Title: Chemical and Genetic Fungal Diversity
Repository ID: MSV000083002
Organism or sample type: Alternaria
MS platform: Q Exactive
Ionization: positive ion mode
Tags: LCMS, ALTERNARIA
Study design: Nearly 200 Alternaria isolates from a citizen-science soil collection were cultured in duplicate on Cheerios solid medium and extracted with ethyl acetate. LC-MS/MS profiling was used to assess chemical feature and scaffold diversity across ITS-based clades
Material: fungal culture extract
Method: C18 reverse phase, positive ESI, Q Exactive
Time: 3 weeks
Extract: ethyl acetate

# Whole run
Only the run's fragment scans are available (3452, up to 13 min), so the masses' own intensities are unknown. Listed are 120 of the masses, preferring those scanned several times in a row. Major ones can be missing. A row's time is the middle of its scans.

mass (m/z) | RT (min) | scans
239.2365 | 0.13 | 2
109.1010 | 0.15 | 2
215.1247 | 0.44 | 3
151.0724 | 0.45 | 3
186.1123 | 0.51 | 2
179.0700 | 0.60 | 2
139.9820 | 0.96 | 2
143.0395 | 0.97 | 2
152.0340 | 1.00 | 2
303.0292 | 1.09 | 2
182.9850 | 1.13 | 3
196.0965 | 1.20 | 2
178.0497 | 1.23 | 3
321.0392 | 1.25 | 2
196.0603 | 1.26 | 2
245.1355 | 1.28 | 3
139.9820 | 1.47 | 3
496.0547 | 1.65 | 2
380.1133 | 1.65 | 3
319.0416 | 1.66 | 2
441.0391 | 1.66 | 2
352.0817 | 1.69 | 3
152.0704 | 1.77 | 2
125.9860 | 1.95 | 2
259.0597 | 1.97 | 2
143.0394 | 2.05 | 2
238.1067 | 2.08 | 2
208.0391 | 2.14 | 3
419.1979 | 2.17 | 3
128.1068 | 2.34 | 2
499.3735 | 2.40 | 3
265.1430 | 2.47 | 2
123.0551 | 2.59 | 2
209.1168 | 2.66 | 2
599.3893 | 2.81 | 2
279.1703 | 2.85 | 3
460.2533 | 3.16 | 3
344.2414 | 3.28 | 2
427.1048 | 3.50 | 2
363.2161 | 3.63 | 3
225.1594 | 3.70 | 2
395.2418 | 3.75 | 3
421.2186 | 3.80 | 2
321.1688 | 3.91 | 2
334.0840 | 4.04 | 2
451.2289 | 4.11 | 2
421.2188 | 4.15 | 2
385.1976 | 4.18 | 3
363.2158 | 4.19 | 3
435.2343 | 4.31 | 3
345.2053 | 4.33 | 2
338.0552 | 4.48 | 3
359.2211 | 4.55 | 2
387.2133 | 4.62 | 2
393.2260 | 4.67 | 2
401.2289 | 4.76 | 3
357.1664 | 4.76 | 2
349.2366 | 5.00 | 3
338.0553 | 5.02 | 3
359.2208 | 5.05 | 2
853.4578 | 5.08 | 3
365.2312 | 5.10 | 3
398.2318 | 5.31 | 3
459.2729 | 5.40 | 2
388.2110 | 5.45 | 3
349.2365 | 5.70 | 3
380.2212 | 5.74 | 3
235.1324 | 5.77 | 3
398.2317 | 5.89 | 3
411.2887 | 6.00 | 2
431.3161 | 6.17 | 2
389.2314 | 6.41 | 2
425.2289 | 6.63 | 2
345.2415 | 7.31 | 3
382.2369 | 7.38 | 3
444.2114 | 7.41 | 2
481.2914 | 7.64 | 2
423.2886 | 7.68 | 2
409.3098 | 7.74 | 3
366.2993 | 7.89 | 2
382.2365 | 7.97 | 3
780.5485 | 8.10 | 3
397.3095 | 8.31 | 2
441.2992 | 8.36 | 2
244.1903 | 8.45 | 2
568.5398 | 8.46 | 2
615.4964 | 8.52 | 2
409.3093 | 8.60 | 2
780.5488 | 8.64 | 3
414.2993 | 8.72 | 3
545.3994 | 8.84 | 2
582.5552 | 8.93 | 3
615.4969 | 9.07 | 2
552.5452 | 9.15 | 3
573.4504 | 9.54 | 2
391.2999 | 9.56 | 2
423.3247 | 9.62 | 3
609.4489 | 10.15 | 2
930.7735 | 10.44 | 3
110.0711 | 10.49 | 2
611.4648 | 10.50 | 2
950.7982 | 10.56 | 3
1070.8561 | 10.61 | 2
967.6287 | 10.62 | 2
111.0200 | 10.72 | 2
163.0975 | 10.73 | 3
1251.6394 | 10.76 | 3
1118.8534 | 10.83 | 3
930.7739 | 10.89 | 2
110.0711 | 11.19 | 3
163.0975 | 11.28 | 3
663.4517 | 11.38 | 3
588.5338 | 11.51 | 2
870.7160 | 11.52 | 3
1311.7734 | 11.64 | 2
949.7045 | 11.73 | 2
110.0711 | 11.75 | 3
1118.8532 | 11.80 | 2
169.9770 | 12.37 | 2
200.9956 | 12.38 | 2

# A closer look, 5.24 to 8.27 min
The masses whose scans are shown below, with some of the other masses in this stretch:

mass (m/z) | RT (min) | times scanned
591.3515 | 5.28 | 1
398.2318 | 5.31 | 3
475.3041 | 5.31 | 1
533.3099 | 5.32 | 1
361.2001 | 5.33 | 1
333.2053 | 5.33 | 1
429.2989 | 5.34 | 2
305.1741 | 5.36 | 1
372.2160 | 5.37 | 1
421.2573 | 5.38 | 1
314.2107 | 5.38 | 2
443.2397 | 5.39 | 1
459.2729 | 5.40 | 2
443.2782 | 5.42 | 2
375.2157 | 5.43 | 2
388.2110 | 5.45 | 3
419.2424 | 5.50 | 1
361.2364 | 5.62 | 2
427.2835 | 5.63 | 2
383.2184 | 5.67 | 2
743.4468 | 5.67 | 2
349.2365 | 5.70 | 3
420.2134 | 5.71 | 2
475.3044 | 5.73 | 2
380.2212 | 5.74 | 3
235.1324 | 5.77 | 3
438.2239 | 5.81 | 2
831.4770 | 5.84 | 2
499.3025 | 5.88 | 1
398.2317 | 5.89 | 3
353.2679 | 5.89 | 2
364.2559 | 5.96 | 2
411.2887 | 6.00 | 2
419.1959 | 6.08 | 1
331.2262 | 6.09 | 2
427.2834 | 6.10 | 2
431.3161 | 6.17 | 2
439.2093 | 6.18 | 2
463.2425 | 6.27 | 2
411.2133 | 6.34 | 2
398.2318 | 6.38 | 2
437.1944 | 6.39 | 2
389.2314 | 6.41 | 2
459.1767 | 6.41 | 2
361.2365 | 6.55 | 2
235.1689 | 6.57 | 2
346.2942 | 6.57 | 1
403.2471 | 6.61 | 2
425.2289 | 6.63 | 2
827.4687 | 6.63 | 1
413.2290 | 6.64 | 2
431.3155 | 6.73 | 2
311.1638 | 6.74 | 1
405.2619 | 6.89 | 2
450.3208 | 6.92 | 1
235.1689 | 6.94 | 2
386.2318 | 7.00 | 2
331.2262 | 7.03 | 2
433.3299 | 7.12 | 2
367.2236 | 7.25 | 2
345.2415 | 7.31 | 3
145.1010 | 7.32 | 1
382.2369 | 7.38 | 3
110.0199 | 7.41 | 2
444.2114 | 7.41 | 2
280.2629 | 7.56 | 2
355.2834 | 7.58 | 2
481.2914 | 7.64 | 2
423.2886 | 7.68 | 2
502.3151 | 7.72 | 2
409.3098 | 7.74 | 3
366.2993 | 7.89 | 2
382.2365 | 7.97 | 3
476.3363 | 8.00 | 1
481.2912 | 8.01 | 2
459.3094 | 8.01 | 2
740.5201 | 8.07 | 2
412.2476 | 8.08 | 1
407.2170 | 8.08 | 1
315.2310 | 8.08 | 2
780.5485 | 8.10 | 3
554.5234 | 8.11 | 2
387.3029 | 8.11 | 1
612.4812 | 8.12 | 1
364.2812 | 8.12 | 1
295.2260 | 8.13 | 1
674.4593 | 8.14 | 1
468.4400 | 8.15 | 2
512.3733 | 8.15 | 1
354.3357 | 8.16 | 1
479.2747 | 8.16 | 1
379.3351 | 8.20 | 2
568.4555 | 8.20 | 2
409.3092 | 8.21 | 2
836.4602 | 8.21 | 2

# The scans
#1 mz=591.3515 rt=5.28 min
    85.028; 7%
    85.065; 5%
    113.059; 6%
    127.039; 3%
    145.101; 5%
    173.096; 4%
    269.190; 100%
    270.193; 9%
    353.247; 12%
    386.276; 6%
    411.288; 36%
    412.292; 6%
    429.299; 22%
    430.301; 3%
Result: Likely formula C33H50O9 ([M+H]+, ion C33H51O9+). Confidence 0.98. Class: Steroids and steroid derivatives.
Peaks:
  85.028 C4H5O2+
  85.065 C5H9O+
  113.059 C6H9O2+
  145.101 C11H13+
  269.190 C19H25O+
  353.247 C24H33O2+
  411.288 C27H39O3+
  429.299 C27H41O4+

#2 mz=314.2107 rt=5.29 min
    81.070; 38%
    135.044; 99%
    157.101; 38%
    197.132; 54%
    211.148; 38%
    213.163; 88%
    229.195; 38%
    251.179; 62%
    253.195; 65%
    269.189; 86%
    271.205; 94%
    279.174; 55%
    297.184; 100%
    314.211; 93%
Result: Composition C20H28NO2+; not identified further. Confidence 0.97.
Peaks:
  81.070 C6H9+
  135.044 C8H7O2+
  157.101 C12H13+
  197.132 C15H17+
  211.148 C16H19+
  213.163 C16H21+
  229.195 C17H25+ (C3H3NO2 lost)
  251.179 C19H23+ (CH5NO2 lost)
  253.195 C19H25+ (CH3NO2 lost)
  269.189 C19H25O+ (CH3NO lost)
  271.205 C19H27O+ (HNCO lost)
  279.174 C20H23O+ (H2O + NH3 lost)
  297.184 C20H25O2+ (NH3 lost)
  314.211 C20H28NO2+ precursor

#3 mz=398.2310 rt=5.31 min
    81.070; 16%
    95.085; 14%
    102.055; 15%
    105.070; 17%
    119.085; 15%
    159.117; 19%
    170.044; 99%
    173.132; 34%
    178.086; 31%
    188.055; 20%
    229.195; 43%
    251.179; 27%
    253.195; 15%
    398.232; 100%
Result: Composition C24H32NO4+; not identified further. Confidence 1.00.
Peaks:
  81.070 C6H9+
  95.085 C7H11+
  102.055 C4H8NO2+
  105.070 C8H9+
  119.085 C9H11+
  159.117 C12H15+
  170.044 C7H8NO4+
  173.132 C13H17+
  178.086 C10H12NO2+
  229.195 C17H25+
  251.179 C19H23+
  253.195 C19H25+
  398.232 C24H32NO4+ precursor

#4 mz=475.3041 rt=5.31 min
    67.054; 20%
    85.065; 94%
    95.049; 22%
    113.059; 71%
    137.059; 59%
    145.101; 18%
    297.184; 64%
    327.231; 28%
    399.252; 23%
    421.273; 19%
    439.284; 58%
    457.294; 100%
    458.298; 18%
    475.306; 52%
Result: Composition C28H43O6+; not identified further. Confidence 0.99.
Peaks:
  67.054 C5H7+
  85.065 C5H9O+
  95.049 C6H7O+
  113.059 C6H9O2+
  137.059 C8H9O2+
  145.101 C11H13+
  297.184 C20H25O2+
  327.231 C22H31O2+
  399.252 C25H35O4+ (C3H8O2 lost)
  421.273 C28H37O3+ (3 H2O lost)
  439.284 C28H39O4+ (2 H2O lost)
  457.294 C28H41O5+ (H2O lost)
  475.306 C28H43O6+ precursor

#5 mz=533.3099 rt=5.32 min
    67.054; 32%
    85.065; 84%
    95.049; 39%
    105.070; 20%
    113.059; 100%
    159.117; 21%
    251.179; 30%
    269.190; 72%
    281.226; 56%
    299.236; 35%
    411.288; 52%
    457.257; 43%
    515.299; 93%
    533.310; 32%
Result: Composition C30H45O8+; not identified further. Confidence 0.99.
Peaks:
  67.054 C5H7+
  85.065 C5H9O+
  95.049 C6H7O+
  105.070 C8H9+
  113.059 C6H9O2+
  159.117 C12H15+
  251.179 C19H23+
  269.190 C19H25O+
  281.226 C21H29+
  299.236 C21H31O+
  411.288 C27H39O3+
  457.257 C27H37O6+ (C3H8O2 lost)
  515.299 C30H43O7+ (H2O lost)
  533.310 C30H45O8+ precursor

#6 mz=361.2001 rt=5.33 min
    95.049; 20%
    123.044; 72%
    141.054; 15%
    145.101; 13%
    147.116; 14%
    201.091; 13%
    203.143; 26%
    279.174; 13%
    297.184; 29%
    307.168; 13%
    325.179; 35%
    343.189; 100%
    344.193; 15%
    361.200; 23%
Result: Composition C21H29O5+; not identified further. Confidence 1.00. Class: Prenol lipids.
Peaks:
  95.049 C6H7O+
  123.044 C7H7O2+
  141.054 C7H9O3+
  145.101 C11H13+
  147.116 C11H15+
  201.091 C13H13O2+
  203.143 C14H19O+
  279.174 C20H23O+
  297.184 C20H25O2+ (CH2O2 + H2O lost)
  307.168 C21H23O2+ (3 H2O lost)
  325.179 C21H25O3+ (2 H2O lost)
  343.189 C21H27O4+ (H2O lost)
  361.200 C21H29O5+ precursor

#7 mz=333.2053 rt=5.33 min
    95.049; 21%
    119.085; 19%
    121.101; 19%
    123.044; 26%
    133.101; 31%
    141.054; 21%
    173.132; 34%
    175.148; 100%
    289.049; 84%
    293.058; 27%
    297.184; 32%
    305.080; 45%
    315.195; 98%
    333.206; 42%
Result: Likely formula C20H28O4 ([M+H]+, ion C20H29O4+). Confidence 0.96.
Candidates for C20H28O4 [M+H]+, with the chance of each:
  Marrubiin, CC1CC2OC(=O)C3(C)CCCC(C)(C23)C1(O)CCc1ccoc1: 22%
  CC1=CCCC2C1(C)C(O)CC(C)C21CC(c2ccoc2)OC1O: 3%
  something else: 75%
Peaks:
  95.049 C6H7O+
  119.085 C9H11+
  123.044 C7H7O2+
  133.101 C10H13+
  141.054 C7H9O3+
  173.132 C13H17+
  175.148 C13H19+
  297.184 C20H25O2+ (2 H2O lost)
  315.195 C20H27O3+ (H2O lost)
  333.206 C20H29O4+ precursor

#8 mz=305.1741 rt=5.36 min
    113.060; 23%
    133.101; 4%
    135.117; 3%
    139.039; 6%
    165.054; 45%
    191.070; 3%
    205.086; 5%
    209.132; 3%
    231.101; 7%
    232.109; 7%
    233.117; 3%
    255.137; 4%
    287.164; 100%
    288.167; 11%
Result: Composition C18H25O4+; not identified further. Confidence 1.00.
Peaks:
  113.060 C6H9O2+
  133.101 C10H13+
  139.039 C7H7O3+
  165.054 C9H9O3+
  205.086 C12H13O3+
  231.101 C14H15O3+ (C4H10O lost)
  287.164 C18H23O3+ (H2O lost)

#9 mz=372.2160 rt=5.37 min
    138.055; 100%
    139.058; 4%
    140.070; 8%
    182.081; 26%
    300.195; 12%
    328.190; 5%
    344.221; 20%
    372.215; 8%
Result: Composition C22H30NO4+; not identified further. Confidence 0.95.
Peaks:
  138.055 C7H8NO2+
  140.070 C7H10NO2+
  182.081 C9H12NO3+
  300.195 C19H26NO2+ (C3H4O2 lost)
  328.190 C20H26NO3+ (C2H4O lost)
  344.221 C21H30NO3+ (CO lost)
  372.215 C22H30NO4+ precursor

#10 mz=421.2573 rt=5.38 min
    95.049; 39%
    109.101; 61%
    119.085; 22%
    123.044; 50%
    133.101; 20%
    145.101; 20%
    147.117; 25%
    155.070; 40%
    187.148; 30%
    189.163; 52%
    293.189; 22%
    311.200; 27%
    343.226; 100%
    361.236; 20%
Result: Tentative composition C24H37O6+. Confidence 0.77.
Peaks:
  95.049 C6H7O+
  109.101 C8H13+
  119.085 C9H11+
  123.044 C7H7O2+
  133.101 C10H13+
  145.101 C11H13+
  147.117 C11H15+
  155.070 C8H11O3+
  187.148 C14H19+
  189.163 C14H21+
  293.189 C21H25O+
  311.200 C21H27O2+
  343.226 C22H31O3+ (C2H6O3 lost)
  361.236 C22H33O4+ (C2H4O2 lost)

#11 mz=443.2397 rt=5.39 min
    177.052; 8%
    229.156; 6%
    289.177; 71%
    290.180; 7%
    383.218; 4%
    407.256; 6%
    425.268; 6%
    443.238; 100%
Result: Likely formula C24H36O6 ([M+Na]+, ion C24H36NaO6+). Confidence 0.98. Class: Prenol lipids.
Peaks:
  177.052 C8H10NaO3+
  229.156 C14H22NaO+
  289.177 C16H26NaO3+
  383.218 C22H32NaO4+ (C2H4O2 lost)
  443.238 C24H36NaO6+ precursor

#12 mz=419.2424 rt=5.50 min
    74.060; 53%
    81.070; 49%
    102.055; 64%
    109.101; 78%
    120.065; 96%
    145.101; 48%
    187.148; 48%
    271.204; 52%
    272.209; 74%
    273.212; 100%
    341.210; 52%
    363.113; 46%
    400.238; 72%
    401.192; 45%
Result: Tentative composition C24H35O6+.

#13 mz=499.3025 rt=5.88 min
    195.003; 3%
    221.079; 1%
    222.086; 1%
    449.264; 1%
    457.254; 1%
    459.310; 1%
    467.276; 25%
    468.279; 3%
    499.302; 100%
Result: Likely formula C28H44O6 ([M+Na]+, ion C28H44NaO6+). Confidence 0.97.
Peaks:
  457.254 C25H38NaO6+ (C3H6 lost)
  459.310 C28H43O5+ (HNaO lost)
  467.276 C27H40NaO5+ (CH4O lost)
  499.302 C28H44NaO6+ precursor

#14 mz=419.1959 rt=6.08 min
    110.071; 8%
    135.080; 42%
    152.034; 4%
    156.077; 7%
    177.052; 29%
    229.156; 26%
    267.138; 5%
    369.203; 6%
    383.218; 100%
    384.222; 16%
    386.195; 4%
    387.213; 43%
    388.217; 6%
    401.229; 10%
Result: Losses from the precursor: HCl to 383.218. Low-mass fragments fit 156.077 C6H10N3O2+, 135.080 C9H11O+, 110.071 C5H8N3+.

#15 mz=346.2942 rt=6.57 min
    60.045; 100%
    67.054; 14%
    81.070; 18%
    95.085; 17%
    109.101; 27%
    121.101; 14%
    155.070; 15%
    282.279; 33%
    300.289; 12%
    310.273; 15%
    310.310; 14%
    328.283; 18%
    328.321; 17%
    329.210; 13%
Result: Likely formula C19H39NO4 ([M+H]+, ion C19H40NO4+). Confidence 0.96.
Candidates for C19H39NO4 [M+H]+, with the chance of each:
  N-[(2S,3S,4R)-1,3,4-trihydroxyoctadecan-2-yl]formamide, CCCCCCCCCCCCCCC(O)C(O)C(CO)NC=O: 11%
  something else: 89%
Peaks:
  60.045 C2H6NO+
  67.054 C5H7+
  81.070 C6H9+
  95.085 C7H11+
  109.101 C8H13+
  155.070 C8H11O3+
  282.279 C18H36NO+ (CH2O2 + H2O lost)
  300.289 C18H38NO2+ (CH2O2 lost)
  310.273 C19H36NO2+ (2 H2O lost)
  328.283 C19H38NO3+ (H2O lost)

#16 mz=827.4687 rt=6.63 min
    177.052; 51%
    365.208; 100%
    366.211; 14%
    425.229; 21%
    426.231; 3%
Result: Composition C48H68NaO10+; not identified further. Confidence 0.95.
Peaks:
  177.052 C8H10NaO3+
  365.208 C22H30NaO3+
  425.229 C24H34NaO5+

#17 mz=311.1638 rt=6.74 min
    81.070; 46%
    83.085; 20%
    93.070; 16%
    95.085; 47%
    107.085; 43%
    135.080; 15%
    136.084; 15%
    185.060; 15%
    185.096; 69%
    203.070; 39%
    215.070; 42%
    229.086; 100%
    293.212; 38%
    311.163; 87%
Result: Composition C20H23O3+; not identified further. Confidence 1.00.
Peaks:
  81.070 C6H9+
  83.085 C6H11+
  93.070 C7H9+
  95.085 C7H11+
  107.085 C8H11+
  135.080 C9H11O+
  185.060 C12H9O2+
  185.096 C13H13O+
  203.070 C12H11O3+
  215.070 C13H11O3+ (C7H12 lost)
  229.086 C14H13O3+ (C6H10 lost)
  311.163 C20H23O3+ precursor

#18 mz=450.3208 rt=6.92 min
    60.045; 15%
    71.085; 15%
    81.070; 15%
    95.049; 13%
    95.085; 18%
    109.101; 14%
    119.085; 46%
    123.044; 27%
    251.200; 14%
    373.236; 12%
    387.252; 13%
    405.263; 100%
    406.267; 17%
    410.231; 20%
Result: Likely formula C26H40O5 ([M+NH4]+, ion C26H44NO5+). Confidence 0.92.
Peaks:
  71.085 C5H11+
  81.070 C6H9+
  95.049 C6H7O+
  95.085 C7H11+
  109.101 C8H13+
  119.085 C9H11+
  123.044 C7H7O2+
  251.200 C16H27O2+
  373.236 C23H33O4+
  387.252 C24H35O4+
  405.263 C24H37O5+ (C2H7N lost)

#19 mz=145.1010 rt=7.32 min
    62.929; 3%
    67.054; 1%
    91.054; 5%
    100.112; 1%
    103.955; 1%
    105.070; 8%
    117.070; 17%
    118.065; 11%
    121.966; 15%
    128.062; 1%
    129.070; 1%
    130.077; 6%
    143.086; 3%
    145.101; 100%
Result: Composition C11H13+; not identified further. Confidence 1.00.
Peaks:
  67.054 C5H7+ (C6H6 lost)
  91.054 C7H7+ (C4H6 lost)
  105.070 C8H9+ (C3H4 lost)
  117.070 C9H9+ (C2H4 lost)
  129.070 C10H9+ (CH4 lost)
  130.077 C10H10+•
  145.101 C11H13+ precursor

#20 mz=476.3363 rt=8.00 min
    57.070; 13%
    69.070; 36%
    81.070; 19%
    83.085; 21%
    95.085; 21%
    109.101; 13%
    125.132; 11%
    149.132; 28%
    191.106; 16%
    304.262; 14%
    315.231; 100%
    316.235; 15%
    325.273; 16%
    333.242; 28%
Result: Tentative composition C28H46NO5+. Confidence 0.65.
Peaks:
  57.070 C4H9+
  69.070 C5H9+
  81.070 C6H9+
  83.085 C6H11+
  95.085 C7H11+
  109.101 C8H13+
  125.132 C9H17+
  149.132 C11H17+
  191.106 C12H15O2+
  315.231 C21H31O2+
  325.273 C20H37O3+
  333.242 C21H33O3+

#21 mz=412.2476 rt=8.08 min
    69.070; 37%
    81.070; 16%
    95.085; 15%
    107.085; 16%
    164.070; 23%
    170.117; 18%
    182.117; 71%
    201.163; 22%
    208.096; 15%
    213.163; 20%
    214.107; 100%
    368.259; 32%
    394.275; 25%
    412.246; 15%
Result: Tentative composition C25H34NO4+. Confidence 0.86.
Peaks:
  69.070 C5H9+
  81.070 C6H9+
  95.085 C7H11+
  107.085 C8H11+
  164.070 C9H10NO2+
  170.117 C9H16NO2+
  182.117 C10H16NO2+
  201.163 C15H21+
  208.096 C11H14NO3+
  213.163 C16H21+
  214.107 C10H16NO4+
  368.259 C24H34NO2+ (CO2 lost)
  412.246 C25H34NO4+ precursor

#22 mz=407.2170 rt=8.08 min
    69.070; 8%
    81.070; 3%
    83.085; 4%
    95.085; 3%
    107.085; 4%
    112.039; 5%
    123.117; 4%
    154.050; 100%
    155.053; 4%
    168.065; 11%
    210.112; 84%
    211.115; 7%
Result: Candidate ion formulas, none certain: C21H31N2O6+, score 0.63. Under C21H31N2O6+: fragment formulas: 210.112 C11H16NO3+, 168.065 C8H10NO3+, 154.050 C7H8NO3+, 123.117 C9H15+, 112.039 C5H6NO2+, 69.070 C5H9+.

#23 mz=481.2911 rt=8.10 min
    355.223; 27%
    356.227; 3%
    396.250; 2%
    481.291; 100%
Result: Likely formula C28H42O5 ([M+Na]+, ion C28H42NaO5+). Confidence 0.84. Class: Prenol lipids.
Peaks:
  355.223 C21H32NaO3+
  481.291 C28H42NaO5+ precursor

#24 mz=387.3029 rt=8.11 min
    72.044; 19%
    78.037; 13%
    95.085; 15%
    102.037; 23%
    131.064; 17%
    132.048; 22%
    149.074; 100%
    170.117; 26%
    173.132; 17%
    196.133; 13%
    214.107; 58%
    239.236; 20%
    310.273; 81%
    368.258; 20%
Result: Likely formula C21H42N2O2S ([M+H]+, ion C21H43N2O2S+). Confidence 0.80.
Candidates for C21H42N2O2S [M+H]+, with the chance of each:
  CCCCCCCCCCCCCCCC(=O)NCCC(=O)NCCS (in silico): 14%
  something else: 86%
Peaks:
  72.044 C3H6NO+
  78.037 C2H8NS+
  95.085 C7H11+
  102.037 C4H8NS+
  131.064 C5H11N2S+
  132.048 C5H10NOS+
  149.074 C5H13N2OS+
  170.117 C9H16NO2+
  173.132 C13H17+
  196.133 C11H18NO2+
  239.236 C16H31O+
  310.273 C19H36NO2+ (C2H7NS lost)

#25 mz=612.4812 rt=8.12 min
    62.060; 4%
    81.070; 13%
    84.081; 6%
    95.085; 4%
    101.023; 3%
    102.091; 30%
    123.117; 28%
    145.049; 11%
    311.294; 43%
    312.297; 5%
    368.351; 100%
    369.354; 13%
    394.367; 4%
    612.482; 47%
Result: Tentative composition C35H66NO7+. Confidence 0.62.
Candidates for C35H65NO7 [M+H]+, with the chance of each:
  CCCCCCCCCCCCCCCCCC(=O)OCCN1C(C)(C)CC(OC(=O)CCC(=O)OCCO)CC1(C)C (in silico): 20%
  something else: 80%
Peaks:
  81.070 C6H9+
  84.081 C5H10N+
  95.085 C7H11+
  102.091 C5H12NO+
  123.117 C9H15+
  145.049 C6H9O4+
  311.294 C20H39O2+
  368.351 C23H46NO2+
  394.367 C25H48NO2+
  612.482 C35H66NO7+ precursor

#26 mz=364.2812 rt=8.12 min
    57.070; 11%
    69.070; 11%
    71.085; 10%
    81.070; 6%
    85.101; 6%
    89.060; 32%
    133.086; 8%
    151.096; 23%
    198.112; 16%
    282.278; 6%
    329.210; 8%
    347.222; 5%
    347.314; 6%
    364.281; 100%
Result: Likely formula C20H39NO3 ([M+Na]+, ion C20H39NNaO3+). Confidence 0.77.
Peaks:
  57.070 C4H9+
  69.070 C5H9+
  71.085 C5H11+
  81.070 C6H9+
  85.101 C6H13+
  282.278 C18H36NO+ (C2H3NaO2 lost)
  364.281 C20H39NNaO3+ precursor

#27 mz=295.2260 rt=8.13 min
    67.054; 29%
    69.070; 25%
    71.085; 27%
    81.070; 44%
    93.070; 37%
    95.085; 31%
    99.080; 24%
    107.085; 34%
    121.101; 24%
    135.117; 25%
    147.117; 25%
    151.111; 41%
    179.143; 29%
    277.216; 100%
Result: Tentatively the lipid FA 18:3;O (C18H30O3, [M+H]+). Confidence 0.55.
Peaks:
  67.054 C5H7+
  69.070 C5H9+
  71.085 C5H11+
  81.070 C6H9+
  93.070 C7H9+
  95.085 C7H11+
  99.080 C6H11O+
  107.085 C8H11+
  135.117 C10H15+
  147.117 C11H15+
  151.111 C10H15O+
  179.143 C12H19O+
  277.216 C18H29O2+ (H2O lost)

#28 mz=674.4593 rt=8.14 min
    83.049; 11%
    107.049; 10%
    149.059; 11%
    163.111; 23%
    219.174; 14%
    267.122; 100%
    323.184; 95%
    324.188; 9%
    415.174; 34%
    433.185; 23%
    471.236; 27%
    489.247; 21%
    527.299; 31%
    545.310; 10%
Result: [M+NH4]+ of C39H60O8, probably CC(C)(C)c1cc(CCC(=O)OCC(CO)(CO)COC(=O)CCc2cc(C(C)(C)C)c(O)c(C(C)(C)C)c2)cc(C(C)(C)C)c1O. Confidence 0.77. Class: Benzene and substituted derivatives.
Candidates for C39H60O8 [M+NH4]+, with the chance of each:
  CC(C)(C)c1cc(CCC(=O)OCC(CO)(CO)COC(=O)CCc2cc(C(C)(C)C)c(O)c(C(C)(C)C)c2)cc(C(C)(C)C)c1O: 77%
  something else: 23%
Peaks:
  83.049 C5H7O+
  107.049 C7H7O+ hydroxybenzyl
  149.059 C9H9O2+
  163.111 C11H15O+
  219.174 C15H23O+
  267.122 C14H19O5+
  323.184 C18H27O5+
  433.185 C23H29O8+
  489.247 C27H37O8+
  545.310 C31H45O8+

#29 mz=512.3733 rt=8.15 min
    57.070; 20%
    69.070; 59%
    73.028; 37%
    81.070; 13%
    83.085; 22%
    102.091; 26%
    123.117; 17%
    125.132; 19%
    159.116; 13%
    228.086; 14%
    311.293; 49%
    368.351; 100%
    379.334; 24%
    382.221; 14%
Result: Tentative composition C32H50NO4+. This scan alone may not settle the call. Confidence 0.78.
Candidates for C32H49NO4 [M+H]+, with the chance of each:
  1-(ergostan-3beta-yl)-aspartate, CC(C)C(C)C=CC(C)C1CCC2C3=CC=C4CC(OC(=O)C(N)CC(=O)O)CCC4(C)C3CCC21C: 18%
  something else: 82%
Peaks:
  57.070 C4H9+
  69.070 C5H9+
  73.028 C3H5O2+
  81.070 C6H9+
  83.085 C6H11+
  102.091 C5H12NO+
  123.117 C9H15+
  125.132 C9H17+
  159.116 C12H15+
  311.293 C20H39O2+
  379.334 C28H43+

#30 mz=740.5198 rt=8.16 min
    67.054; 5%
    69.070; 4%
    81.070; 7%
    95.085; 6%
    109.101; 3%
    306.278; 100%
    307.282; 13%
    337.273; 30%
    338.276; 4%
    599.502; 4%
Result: Likely formula C41H74NO8P ([M+H]+, ion C41H75NO8P+). Confidence 0.98. Class: Glycerophospholipids.
Peaks:
  67.054 C5H7+
  81.070 C6H9+
  95.085 C7H11+
  306.278 C20H36NO+
  337.273 C21H37O3+
  599.502 C39H67O4+

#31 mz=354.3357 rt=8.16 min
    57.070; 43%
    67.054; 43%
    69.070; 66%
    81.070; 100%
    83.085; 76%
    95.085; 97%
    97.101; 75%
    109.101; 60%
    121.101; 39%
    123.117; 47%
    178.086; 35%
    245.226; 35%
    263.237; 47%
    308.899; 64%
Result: Composition C22H44NO2+; not identified further. Confidence 1.00.
Peaks:
  57.070 C4H9+
  67.054 C5H7+
  69.070 C5H9+
  81.070 C6H9+
  83.085 C6H11+
  95.085 C7H11+
  97.101 C7H13+
  109.101 C8H13+
  123.117 C9H15+

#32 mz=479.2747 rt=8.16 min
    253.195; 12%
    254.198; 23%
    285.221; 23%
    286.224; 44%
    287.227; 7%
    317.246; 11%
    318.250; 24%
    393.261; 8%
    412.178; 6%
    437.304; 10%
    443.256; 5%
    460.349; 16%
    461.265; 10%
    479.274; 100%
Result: Composition C28H40NaO5+; not identified further. This ion alone may not settle the call.

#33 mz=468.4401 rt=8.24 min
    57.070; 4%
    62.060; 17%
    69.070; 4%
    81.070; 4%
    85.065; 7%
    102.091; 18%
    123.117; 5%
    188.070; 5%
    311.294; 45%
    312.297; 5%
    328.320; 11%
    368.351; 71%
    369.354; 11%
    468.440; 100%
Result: Likely CCCCCCCCCCCCCCCCCC(=O)OCCN1C(C)(C)CC(O)CC1(C)C or a close isomer (C29H57NO3, [M+H]+). Confidence 0.71. Class: Fatty Acyls.
Peaks:
  57.070 C4H9+
  62.060 C2H8NO+
  69.070 C5H9+
  81.070 C6H9+
  85.065 C5H9O+
  102.091 C5H12NO+
  123.117 C9H15+
  311.294 C20H39O2+
  328.320 C20H42NO2+
  368.351 C23H46NO2+
  468.440 C29H58NO3+ precursor

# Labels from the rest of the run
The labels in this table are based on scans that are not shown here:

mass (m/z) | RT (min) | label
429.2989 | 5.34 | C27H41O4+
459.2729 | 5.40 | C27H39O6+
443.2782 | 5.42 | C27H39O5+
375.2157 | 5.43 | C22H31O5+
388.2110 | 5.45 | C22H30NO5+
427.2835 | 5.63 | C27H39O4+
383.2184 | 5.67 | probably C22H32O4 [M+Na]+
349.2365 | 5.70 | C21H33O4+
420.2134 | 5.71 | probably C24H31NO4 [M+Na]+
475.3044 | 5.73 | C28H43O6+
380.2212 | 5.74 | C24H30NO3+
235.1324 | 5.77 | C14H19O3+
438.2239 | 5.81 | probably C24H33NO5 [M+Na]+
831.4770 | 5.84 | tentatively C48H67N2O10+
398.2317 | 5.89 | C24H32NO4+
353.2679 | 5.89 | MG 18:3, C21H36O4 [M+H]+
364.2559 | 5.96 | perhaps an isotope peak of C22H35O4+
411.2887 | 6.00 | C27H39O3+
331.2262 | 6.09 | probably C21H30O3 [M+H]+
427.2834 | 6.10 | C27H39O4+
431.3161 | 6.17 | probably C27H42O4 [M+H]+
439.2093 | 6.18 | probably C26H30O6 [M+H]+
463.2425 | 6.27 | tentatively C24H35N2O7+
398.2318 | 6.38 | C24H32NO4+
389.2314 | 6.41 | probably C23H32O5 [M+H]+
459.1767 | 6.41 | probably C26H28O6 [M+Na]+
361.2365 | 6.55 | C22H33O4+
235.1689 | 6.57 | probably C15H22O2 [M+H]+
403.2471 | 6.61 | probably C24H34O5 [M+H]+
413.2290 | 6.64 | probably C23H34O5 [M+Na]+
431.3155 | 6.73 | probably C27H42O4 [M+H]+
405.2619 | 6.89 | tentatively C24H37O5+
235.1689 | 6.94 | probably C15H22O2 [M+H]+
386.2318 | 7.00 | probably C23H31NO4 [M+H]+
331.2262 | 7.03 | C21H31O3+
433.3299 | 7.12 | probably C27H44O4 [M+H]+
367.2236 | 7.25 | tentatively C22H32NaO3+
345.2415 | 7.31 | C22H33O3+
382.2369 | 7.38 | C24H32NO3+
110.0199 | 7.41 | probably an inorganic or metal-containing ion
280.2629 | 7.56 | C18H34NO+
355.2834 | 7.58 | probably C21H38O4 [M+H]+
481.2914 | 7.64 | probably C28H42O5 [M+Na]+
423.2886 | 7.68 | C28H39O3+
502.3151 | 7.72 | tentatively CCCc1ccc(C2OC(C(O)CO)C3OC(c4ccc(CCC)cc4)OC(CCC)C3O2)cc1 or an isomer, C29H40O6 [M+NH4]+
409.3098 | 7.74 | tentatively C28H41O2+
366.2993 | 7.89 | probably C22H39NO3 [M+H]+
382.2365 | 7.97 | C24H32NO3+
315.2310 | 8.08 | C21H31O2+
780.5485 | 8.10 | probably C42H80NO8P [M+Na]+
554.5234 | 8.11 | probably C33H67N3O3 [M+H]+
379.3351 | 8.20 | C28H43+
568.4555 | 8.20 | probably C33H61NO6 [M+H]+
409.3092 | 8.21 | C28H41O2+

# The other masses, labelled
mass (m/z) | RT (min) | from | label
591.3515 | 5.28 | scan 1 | probably C33H50O9 [M+H]+
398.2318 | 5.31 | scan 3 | C24H32NO4+
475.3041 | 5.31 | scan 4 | C28H43O6+
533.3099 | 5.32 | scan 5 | C30H45O8+
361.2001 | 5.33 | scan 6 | C21H29O5+
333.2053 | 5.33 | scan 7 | probably C20H28O4 [M+H]+
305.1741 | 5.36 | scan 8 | C18H25O4+
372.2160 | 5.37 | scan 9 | C22H30NO4+
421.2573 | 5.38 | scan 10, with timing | probably [M+H]+ of the molecule that gives 443.2397 (C24H36O6)
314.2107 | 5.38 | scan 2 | C20H28NO2+
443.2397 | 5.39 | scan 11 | probably C24H36O6 [M+Na]+
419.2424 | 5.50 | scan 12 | tentatively C24H35O6+
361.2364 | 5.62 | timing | probably [M+H]+ of the molecule that gives 383.2184 (C22H32O4)
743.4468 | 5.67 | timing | probably [2M+Na]+ of the molecule that gives 383.2184 (C22H32O4)
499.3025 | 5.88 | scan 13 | probably C28H44O6 [M+Na]+
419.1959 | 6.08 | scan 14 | no label
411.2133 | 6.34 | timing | probably [M+Na]+ of the molecule that gives 389.2314 (C23H32O5)
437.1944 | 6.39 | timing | probably [M+H]+ of the molecule that gives 459.1767 (C26H28O6)
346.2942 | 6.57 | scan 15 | probably C19H39NO4 [M+H]+
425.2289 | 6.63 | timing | probably [M+Na]+ of the molecule that gives 403.2471 (C24H34O5)
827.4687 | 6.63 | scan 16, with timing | probably [2M+Na]+ of the molecule that gives 403.2471 (C24H34O5)
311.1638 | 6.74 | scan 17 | C20H23O3+
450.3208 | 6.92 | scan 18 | probably C26H40O5 [M+NH4]+
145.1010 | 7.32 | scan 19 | C11H13+
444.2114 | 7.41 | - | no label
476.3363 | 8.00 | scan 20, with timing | probably [M+NH4]+ of the molecule that gives 481.2912 (C28H42O5)
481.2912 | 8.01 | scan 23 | probably C28H42O5 [M+Na]+
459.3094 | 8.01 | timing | probably [M+H]+ of the molecule that gives 481.2912 (C28H42O5)
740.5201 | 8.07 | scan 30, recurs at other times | probably C41H74NO8P [M+H]+ (perhaps background, or a peak's tail)
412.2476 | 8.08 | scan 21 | tentatively C25H34NO4+
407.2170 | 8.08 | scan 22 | no label
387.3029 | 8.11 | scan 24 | probably C21H42N2O2S [M+H]+
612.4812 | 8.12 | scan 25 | tentatively C35H66NO7+
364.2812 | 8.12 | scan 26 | probably C20H39NO3 [M+Na]+
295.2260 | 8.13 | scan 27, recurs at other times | tentatively FA 18:3;O, C18H30O3 [M+H]+ (perhaps background, or a peak's tail)
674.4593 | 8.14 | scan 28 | likely CC(C)(C)c1cc(CCC(=O)OCC(CO)(CO)COC(=O)CCc2cc(C(C)(C)C)c(O)c(C(C)(C)C)c2)cc(C(C)(C)C)c1O, C39H60O8 [M+NH4]+, usually a lab contaminant
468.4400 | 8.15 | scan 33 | likely CCCCCCCCCCCCCCCCCC(=O)OCCN1C(C)(C)CC(O)CC1(C)C or an isomer, C29H57NO3 [M+H]+, usually a lab contaminant
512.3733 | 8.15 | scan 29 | tentatively C32H50NO4+
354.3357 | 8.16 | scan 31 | C22H44NO2+
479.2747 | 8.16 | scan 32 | probably C28H40NaO5+
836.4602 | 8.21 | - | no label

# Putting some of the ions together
- At 5.39 min, 2 masses probably come from one molecule, C24H36O6: 443.2397 [M+Na]+ and 421.2573 [M+H]+.
- At 5.67 min, 3 masses probably come from one molecule, C22H32O4: 383.2184 [M+Na]+, 361.2364 [M+H]+ and 743.4468 [2M+Na]+.
- At 6.41 min, 2 masses probably come from one molecule, C23H32O5: 389.2314 [M+H]+ and 411.2133 [M+Na]+.
- At 6.41 min, 2 masses probably come from one molecule, C26H28O6: 459.1767 [M+Na]+ and 437.1944 [M+H]+.
- At 6.61 min, 3 masses probably come from one molecule, C24H34O5: 403.2471 [M+H]+, 425.2289 [M+Na]+ and 827.4687 [2M+Na]+.
- At 8.01 min, 3 masses probably come from one molecule, C28H42O5: 481.2912 [M+Na]+, 459.3094 [M+H]+ and 476.3363 [M+NH4]+.